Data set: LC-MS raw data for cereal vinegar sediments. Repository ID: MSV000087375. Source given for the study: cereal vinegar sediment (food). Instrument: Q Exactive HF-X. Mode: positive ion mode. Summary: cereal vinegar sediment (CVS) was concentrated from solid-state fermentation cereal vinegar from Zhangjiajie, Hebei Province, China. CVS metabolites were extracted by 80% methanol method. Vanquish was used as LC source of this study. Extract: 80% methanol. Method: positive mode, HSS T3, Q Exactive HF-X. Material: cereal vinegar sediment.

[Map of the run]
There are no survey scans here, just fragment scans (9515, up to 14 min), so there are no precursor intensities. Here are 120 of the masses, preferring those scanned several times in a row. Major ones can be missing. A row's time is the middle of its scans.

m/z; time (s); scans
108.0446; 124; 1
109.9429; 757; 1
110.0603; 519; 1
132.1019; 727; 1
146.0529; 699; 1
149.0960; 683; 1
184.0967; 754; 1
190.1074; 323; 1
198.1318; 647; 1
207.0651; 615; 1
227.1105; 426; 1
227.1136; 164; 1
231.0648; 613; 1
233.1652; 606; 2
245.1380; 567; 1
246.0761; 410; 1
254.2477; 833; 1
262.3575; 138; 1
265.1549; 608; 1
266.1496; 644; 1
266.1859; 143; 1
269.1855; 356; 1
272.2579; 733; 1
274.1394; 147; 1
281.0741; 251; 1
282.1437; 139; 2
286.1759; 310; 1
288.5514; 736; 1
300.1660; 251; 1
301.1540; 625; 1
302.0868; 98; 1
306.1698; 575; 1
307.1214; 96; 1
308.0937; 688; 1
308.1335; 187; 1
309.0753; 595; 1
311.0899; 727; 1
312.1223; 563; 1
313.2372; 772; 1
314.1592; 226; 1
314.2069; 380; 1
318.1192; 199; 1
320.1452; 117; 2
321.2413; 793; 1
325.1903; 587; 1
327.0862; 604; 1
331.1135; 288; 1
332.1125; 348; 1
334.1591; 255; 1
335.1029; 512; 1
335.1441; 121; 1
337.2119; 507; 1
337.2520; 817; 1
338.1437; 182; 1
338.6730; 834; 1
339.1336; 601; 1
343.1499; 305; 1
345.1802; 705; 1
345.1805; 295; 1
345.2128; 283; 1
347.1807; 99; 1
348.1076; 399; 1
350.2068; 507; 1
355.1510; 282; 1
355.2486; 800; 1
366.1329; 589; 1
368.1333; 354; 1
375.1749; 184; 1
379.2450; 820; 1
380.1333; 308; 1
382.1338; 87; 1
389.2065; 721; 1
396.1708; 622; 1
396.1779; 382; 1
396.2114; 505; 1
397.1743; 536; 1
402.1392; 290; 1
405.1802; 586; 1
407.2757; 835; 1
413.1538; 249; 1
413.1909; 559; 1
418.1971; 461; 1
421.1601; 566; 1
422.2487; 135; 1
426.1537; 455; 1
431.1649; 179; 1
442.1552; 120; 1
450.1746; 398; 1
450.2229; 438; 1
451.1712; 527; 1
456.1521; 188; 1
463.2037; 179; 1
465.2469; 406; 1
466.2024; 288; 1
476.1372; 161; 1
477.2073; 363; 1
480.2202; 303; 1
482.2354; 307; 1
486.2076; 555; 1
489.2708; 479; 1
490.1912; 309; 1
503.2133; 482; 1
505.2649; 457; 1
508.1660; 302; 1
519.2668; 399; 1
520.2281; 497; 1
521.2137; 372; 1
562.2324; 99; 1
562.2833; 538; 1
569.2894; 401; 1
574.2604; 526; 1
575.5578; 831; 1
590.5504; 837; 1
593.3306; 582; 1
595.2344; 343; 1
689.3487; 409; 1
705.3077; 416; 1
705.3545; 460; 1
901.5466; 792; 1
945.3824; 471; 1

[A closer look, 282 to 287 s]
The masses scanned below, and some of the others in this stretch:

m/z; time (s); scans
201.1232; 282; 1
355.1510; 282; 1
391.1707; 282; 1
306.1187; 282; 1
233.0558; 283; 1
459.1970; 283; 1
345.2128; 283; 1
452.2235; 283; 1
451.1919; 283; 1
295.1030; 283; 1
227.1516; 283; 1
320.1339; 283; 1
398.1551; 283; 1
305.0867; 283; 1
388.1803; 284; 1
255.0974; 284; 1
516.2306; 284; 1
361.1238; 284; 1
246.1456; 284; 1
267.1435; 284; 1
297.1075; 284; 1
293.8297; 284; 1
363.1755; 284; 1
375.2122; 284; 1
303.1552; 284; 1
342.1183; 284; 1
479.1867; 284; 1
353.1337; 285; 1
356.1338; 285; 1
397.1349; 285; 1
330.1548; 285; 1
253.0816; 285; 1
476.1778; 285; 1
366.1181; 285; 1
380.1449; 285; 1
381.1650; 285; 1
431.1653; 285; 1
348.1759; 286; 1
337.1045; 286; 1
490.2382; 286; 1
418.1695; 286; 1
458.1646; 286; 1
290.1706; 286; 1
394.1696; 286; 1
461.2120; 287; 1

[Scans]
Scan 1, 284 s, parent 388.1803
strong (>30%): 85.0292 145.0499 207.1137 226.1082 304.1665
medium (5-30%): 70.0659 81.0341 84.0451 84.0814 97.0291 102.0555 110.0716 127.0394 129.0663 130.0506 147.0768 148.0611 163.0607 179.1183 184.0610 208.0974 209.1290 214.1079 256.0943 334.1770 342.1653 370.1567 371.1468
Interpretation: Low-mass fragments fit 148.0611 C5H10NO4+, 147.0768 C5H11N2O3+, 130.0506 C5H8NO3+, 129.0663 C5H9N2O2+, 127.0394 C6H7O3+, 110.0716 C5H8N3+, 102.0555 C4H8NO2+, 97.0291 C5H5O2+, 85.0292 C4H5O2+, 84.0814 C5H10N+, 84.0451 C4H6NO+, 81.0341 C5H5O+, 70.0659 C4H8N+. No formula scored well. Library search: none.

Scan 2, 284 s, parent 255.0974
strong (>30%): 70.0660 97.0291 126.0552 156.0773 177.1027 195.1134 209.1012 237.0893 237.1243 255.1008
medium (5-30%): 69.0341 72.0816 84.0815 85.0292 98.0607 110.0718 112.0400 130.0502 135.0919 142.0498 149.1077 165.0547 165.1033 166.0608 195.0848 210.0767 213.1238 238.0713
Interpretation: Best ion formula, uncertain: C11H15N2O5+. (p = 0.72).
Peak assignments: 255.1008 C11H15N2O5+ (precursor); 238.0713 C11H12NO5+ loss of NH3; 210.0767 C10H12NO4+ loss of CH3NO; 177.1027 C10H13N2O+ loss of CH2O4; 165.1033 C9H13N2O+ loss of C2H2O4; 165.0547 C9H9O3+ loss of C2H6N2O2; 149.1077 C9H13N2+; 142.0498 C6H8NO3+; 135.0919 C8H11N2+; 130.0502 C5H8NO3+; 126.0552 C6H8NO2+; 112.0400 C5H6NO2+; 98.0607 C5H8NO+; 97.0291 C5H5O2+; 85.0292 C4H5O2+; 84.0815 C5H10N+; 72.0816 C4H10N+; 70.0660 C4H8N+; 69.0341 C4H5O+

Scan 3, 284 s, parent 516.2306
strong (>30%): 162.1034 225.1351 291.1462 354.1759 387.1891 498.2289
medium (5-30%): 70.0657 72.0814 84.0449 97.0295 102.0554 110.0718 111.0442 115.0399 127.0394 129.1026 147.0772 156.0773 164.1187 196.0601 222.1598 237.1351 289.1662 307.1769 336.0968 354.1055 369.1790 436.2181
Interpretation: Losses from the precursor: C5H7NO3 to 387.1891. Low-mass fragments fit 164.1187 C9H14N3+, 162.1034 C9H12N3+, 156.0773 C6H10N3O2+, 147.0772 C5H11N2O3+, 129.1026 C6H13N2O+, 127.0394 C6H7O3+, 115.0399 C5H7O3+, 111.0442 C6H7O2+, 110.0718 C5H8N3+, 102.0554 C4H8NO2+, 97.0295 C5H5O2+, 84.0449 C4H6NO+, 72.0814 C4H10N+, 70.0657 C4H8N+. No formula scored well. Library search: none.

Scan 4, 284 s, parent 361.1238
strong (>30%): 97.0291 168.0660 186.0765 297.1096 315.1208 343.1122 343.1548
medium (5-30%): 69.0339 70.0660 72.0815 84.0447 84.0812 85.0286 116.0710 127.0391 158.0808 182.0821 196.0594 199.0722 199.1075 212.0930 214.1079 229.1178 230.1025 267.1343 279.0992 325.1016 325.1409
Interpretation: Ion formula C14H21N2O9+; adduct and structure open. (p = 0.97).
Peak assignments: 315.1208 C13H19N2O7+ loss of CH2O2; 297.1096 C13H17N2O6+ loss of CH2O2 + H2O; 279.0992 C13H15N2O5+; 230.1025 C10H16NO5+; 214.1079 C10H16NO4+; 212.0930 C10H14NO4+; 199.0722 C8H11N2O4+; 186.0765 C8H12NO4+; 182.0821 C9H12NO3+; 168.0660 C8H10NO3+; 127.0391 C6H7O3+; 116.0710 C5H10NO2+; 97.0291 C5H5O2+; 85.0286 C4H5O2+; 84.0812 C5H10N+; 84.0447 C4H6NO+; 72.0815 C4H10N+; 70.0660 C4H8N+; 69.0339 C4H5O+

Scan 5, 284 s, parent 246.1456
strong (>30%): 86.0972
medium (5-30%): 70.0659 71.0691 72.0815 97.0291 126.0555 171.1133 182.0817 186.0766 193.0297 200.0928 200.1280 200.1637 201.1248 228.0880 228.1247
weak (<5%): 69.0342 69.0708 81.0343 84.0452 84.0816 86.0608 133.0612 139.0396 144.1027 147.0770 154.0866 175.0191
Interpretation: Low-mass fragments fit 171.1133 C8H15N2O2+, 126.0555 C6H8NO2+, 97.0291 C5H5O2+, 86.0972 C5H12N+, 72.0815 C4H10N+, 70.0659 C4H8N+. No formula scored well. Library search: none.

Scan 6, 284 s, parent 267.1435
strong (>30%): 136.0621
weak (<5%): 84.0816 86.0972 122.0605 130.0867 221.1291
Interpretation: Best ion formula, uncertain: C11H23O7+. The call may need more than this one scan. Much of the strong signal is not assigned to this ion.

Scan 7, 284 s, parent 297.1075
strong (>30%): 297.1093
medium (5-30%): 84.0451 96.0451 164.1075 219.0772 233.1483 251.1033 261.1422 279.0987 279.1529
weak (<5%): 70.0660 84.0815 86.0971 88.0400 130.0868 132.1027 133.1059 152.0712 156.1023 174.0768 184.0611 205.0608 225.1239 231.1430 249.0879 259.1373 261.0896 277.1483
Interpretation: Ion formula C13H17N2O6+; adduct and structure open. Another ion of the same compound would help confirm this. (p = 0.92).
Peak assignments: 297.1093 C13H17N2O6+ (precursor); 279.0987 C13H15N2O5+ loss of H2O; 251.1033 C12H15N2O4+ loss of CH2O2; 249.0879 C12H13N2O4+ loss of CH4O2; 225.1239 C11H17N2O3+ loss of C2O3; 219.0772 C11H11N2O3+ loss of C2H6O3; 205.0608 C10H9N2O3+ loss of C3H8O3; 184.0611 C8H10NO4+; 174.0768 C7H12NO4+; 164.1075 C10H14NO+; 156.1023 C8H14NO2+; 152.0712 C8H10NO2+; 130.0868 C6H12NO2+; 96.0451 C5H6NO+; 88.0400 C3H6NO2+; 86.0971 C5H12N+; 84.0815 C5H10N+; 84.0451 C4H6NO+; 70.0660 C4H8N+

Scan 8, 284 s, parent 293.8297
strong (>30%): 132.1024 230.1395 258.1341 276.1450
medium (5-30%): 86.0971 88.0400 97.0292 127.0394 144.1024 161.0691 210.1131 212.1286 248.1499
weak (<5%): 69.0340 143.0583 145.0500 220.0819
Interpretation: Low-mass fragments fit 88.0400 C3H6NO2+, 86.0971 C5H12N+. No formula scored well. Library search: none.

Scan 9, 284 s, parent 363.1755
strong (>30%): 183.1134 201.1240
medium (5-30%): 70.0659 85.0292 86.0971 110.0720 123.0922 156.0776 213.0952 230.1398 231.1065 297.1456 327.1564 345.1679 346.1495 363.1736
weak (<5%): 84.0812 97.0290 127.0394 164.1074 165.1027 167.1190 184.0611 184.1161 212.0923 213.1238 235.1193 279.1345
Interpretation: Likely formula C15H26N2O8 ([M+H]+, ion C15H27N2O8+). (p = 0.81).
Peak assignments: 363.1736 C15H27N2O8+ (precursor); 345.1679 C15H25N2O7+ loss of H2O; 327.1564 C15H23N2O6+ loss of 2 H2O; 297.1456 C14H21N2O5+; 279.1345 C14H19N2O4+; 235.1193 C10H19O6+; 230.1398 C11H20NO4+; 201.1240 C9H17N2O3+; 183.1134 C9H15N2O2+; 167.1190 C9H15N2O+; 123.0922 C7H11N2+; 86.0971 C5H12N+; 85.0292 C4H5O2+; 70.0659 C4H8N+

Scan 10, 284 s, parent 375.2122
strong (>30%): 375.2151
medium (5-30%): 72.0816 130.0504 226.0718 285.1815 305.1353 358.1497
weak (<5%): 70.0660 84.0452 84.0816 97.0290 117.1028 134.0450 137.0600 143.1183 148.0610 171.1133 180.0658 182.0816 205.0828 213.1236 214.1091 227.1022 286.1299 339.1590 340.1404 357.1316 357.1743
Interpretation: Low-mass fragments fit 171.1133 C8H15N2O2+, 143.1183 C7H15N2O+, 130.0504 C5H8NO3+, 117.1028 C5H13N2O+, 97.0290 C5H5O2+, 84.0816 C5H10N+, 84.0452 C4H6NO+, 72.0816 C4H10N+, 70.0660 C4H8N+. No formula scored well. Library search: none.

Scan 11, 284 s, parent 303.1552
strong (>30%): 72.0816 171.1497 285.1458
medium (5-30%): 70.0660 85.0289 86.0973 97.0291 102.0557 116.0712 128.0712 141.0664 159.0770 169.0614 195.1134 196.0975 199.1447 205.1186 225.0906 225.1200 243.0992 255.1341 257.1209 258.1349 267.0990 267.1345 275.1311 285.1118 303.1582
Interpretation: Best ion formula, uncertain: C13H23N2O6+. Another ion of the same compound would help confirm this. (p = 0.78).
Peak assignments: 303.1582 C13H23N2O6+ (precursor); 285.1458 C13H21N2O5+ loss of H2O; 267.1345 C13H19N2O4+ loss of 2 H2O; 258.1349 C12H20NO5+ loss of CH3NO; 255.1341 C12H19N2O4+ loss of CH4O2; 243.0992 C10H15N2O5+ loss of C3H8O; 205.1186 C8H17N2O4+ loss of C5H6O2; 199.1447 C10H19N2O2+; 196.0975 C10H14NO3+; 195.1134 C10H15N2O2+; 171.1497 C9H19N2O+; 169.0614 C7H9N2O3+; 159.0770 C6H11N2O3+; 141.0664 C6H9N2O2+; 128.0712 C6H10NO2+; 116.0712 C5H10NO2+; 102.0557 C4H8NO2+; 97.0291 C5H5O2+; 86.0973 C5H12N+; 85.0289 C4H5O2+; 72.0816 C4H10N+; 70.0660 C4H8N+

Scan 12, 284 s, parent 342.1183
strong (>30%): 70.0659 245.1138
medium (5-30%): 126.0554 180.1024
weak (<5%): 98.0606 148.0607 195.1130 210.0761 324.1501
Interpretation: Low-mass fragments fit 126.0554 C6H8NO2+, 70.0659 C4H8N+. No formula scored well. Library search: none.

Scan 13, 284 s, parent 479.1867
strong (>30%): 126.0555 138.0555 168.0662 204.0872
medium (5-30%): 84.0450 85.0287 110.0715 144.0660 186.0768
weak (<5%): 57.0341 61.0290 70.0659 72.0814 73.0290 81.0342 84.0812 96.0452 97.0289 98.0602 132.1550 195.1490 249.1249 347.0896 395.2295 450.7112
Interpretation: [M+H-H2O]+ of C19H32N2O13; probably (NAG)(NAM)-None, CC(=O)NC1C(OC2C(CO)OC(O)C(NC(C)=O)C2OC(C)C(=O)O)OC(CO)C(O)C1O or a near isomer. (p = 0.81).
Peak assignments: 204.0872 C8H14NO5+; 186.0768 C8H12NO4+; 168.0662 C8H10NO3+; 144.0660 C6H10NO3+; 138.0555 C7H8NO2+; 126.0555 C6H8NO2+; 85.0287 C4H5O2+; 84.0450 C4H6NO+; 70.0659 C4H8N+
Chance of each structure: (NAG)(NAM)-None, CC(=O)NC1C(OC2C(CO)OC(O)C(NC(C)=O)C2OC(C)C(=O)O)OC(CO)C(O)C1O as [M+H-H2O]+ 24%; (NAG)(anNAM)-None, CC(=O)NC1C(OC2C3COC(O3)C(NC(C)=O)C2OC(C)C(=O)O)OC(CO)C(O)C1O as [M+H]+ 7%; beta-MurNAc-(1->4)-GlcpNAc, CC(=O)NC1C(O)OC(CO)C(OC2OC(CO)C(O)C(OC(C)C(=O)O)C2NC(C)=O)C1O as [M+H-H2O]+ 7%; CC(=O)NC1C(OC(=O)C(C)OC2C(O)C(CO)OC(O)C2NC(C)=O)OC(CO)C(O)C1O as [M+H-H2O]+ 3%; none of these 59%

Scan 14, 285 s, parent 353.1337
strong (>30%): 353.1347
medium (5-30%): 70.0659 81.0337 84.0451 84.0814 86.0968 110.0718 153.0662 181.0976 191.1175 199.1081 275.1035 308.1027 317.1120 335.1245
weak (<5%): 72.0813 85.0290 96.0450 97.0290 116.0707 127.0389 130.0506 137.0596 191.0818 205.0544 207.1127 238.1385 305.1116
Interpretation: Losses from the precursor: H2O to 335.1245, C6H10O5 to 191.0818. Low-mass fragments fit 153.0662 C7H9N2O2+, 130.0506 C5H8NO3+, 116.0707 C5H10NO2+, 110.0718 C5H8N3+, 97.0290 C5H5O2+, 96.0450 C5H6NO+, 86.0968 C5H12N+, 85.0290 C4H5O2+, 84.0814 C5H10N+, 84.0451 C4H6NO+, 81.0337 C5H5O+, 72.0813 C4H10N+, 70.0659 C4H8N+. No formula scored well. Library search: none.

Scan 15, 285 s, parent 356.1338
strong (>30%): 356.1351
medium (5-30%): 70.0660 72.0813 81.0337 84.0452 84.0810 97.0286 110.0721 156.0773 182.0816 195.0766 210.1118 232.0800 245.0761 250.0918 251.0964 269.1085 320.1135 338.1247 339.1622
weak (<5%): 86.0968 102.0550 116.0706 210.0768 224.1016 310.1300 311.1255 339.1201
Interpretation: Best ion formula, uncertain: C16H22NO8+. Another ion of the same compound would help confirm this. (p = 0.70).
Peak assignments: 356.1351 C16H22NO8+ (precursor); 338.1247 C16H20NO7+ loss of H2O; 320.1135 C16H18NO6+ loss of 2 H2O; 310.1300 C15H20NO6+ loss of CH2O2; 210.0768 C10H12NO4+; 182.0816 C9H12NO3+; 116.0706 C5H10NO2+; 102.0550 C4H8NO2+; 97.0286 C5H5O2+; 86.0968 C5H12N+; 84.0810 C5H10N+; 84.0452 C4H6NO+; 81.0337 C5H5O+; 72.0813 C4H10N+; 70.0660 C4H8N+

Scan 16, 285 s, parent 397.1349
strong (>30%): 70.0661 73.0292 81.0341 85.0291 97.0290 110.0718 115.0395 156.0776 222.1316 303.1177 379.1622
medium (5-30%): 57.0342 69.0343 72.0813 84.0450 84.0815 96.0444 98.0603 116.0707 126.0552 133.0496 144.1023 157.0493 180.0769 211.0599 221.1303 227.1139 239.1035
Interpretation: Losses from the precursor: C12H20O10 to 73.0292. Low-mass fragments fit 156.0776 C6H10N3O2+, 144.1023 C7H14NO2+, 126.0552 C6H8NO2+, 116.0707 C5H10NO2+, 115.0395 C5H7O3+, 110.0718 C5H8N3+, 98.0603 C5H8NO+, 97.0290 C5H5O2+, 96.0444 C5H6NO+, 85.0291 C4H5O2+, 84.0815 C5H10N+, 84.0450 C4H6NO+, 81.0341 C5H5O+, 73.0292 C3H5O2+, 72.0813 C4H10N+, 69.0343 C4H5O+, 57.0342 C3H5O+. No formula scored well. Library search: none.

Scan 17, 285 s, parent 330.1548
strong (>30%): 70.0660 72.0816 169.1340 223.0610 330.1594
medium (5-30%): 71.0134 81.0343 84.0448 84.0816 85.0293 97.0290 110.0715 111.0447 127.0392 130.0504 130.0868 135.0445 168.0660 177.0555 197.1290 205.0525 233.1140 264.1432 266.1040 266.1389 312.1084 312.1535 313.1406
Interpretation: Low-mass fragments fit 169.1340 C9H17N2O+, 168.0660 C8H10NO3+, 130.0868 C6H12NO2+, 130.0504 C5H8NO3+, 127.0392 C6H7O3+, 111.0447 C6H7O2+, 110.0715 C5H8N3+, 97.0290 C5H5O2+, 85.0293 C4H5O2+, 84.0816 C5H10N+, 84.0448 C4H6NO+, 81.0343 C5H5O+, 72.0816 C4H10N+, 71.0134 C3H3O2+, 70.0660 C4H8N+. Ranked ion formulas (unconfirmed): C15H24NO7+ 0.43. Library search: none.

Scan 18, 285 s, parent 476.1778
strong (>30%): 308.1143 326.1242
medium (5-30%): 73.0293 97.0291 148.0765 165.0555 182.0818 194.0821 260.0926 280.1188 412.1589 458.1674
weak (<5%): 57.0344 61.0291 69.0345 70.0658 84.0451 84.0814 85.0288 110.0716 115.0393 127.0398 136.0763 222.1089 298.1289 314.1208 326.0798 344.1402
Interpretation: Likely formula C20H29NO12 ([M+H]+, ion C20H30NO12+). (p = 0.97). Likely class: Carboxylic acids and derivatives.
Peak assignments: 458.1674 C20H28NO11+ loss of H2O; 326.1242 C15H20NO7+; 308.1143 C15H18NO6+; 280.1188 C14H18NO5+; 260.0926 C14H14NO4+; 194.0821 C10H12NO3+; 182.0818 C9H12NO3+; 165.0555 C9H9O3+; 148.0765 C9H10NO+; 136.0763 C8H10NO+; 127.0398 C6H7O3+; 97.0291 C5H5O2+; 85.0288 C4H5O2+; 73.0293 C3H5O2+; 70.0658 C4H8N+; 57.0344 C3H5O+

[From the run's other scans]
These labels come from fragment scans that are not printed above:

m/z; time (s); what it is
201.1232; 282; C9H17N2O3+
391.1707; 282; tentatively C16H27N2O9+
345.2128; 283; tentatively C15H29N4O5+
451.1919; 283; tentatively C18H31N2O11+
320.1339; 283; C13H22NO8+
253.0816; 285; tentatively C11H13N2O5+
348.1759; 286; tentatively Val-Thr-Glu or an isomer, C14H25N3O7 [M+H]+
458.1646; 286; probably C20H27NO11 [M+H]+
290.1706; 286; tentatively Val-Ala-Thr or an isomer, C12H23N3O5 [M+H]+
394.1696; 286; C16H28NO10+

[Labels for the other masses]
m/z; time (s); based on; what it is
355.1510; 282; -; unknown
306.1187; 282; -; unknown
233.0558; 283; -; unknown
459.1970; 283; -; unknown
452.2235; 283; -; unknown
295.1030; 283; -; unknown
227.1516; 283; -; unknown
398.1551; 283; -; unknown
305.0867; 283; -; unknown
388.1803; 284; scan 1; unknown
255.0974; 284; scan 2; tentatively C11H15N2O5+
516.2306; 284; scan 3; unknown
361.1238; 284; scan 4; C14H21N2O9+
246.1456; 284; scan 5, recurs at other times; unknown (perhaps background, or a peak's tail)
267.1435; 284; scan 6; tentatively C11H23O7+ (the spectrum may be mixed)
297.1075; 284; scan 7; probably C13H17N2O6+
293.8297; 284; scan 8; unknown
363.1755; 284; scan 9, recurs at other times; probably C15H26N2O8 [M+H]+ (perhaps background, or a peak's tail)
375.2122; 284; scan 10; unknown
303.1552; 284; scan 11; tentatively C13H23N2O6+
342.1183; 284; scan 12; unknown
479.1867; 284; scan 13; likely (NAG)(NAM)-None or an isomer, C19H32N2O13 [M+H-H2O]+
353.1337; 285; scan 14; unknown
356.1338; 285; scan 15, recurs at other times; tentatively C16H22NO8+ (perhaps background, or a peak's tail)
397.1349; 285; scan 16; unknown
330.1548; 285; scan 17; unknown
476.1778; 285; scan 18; probably C20H29NO12 [M+H]+
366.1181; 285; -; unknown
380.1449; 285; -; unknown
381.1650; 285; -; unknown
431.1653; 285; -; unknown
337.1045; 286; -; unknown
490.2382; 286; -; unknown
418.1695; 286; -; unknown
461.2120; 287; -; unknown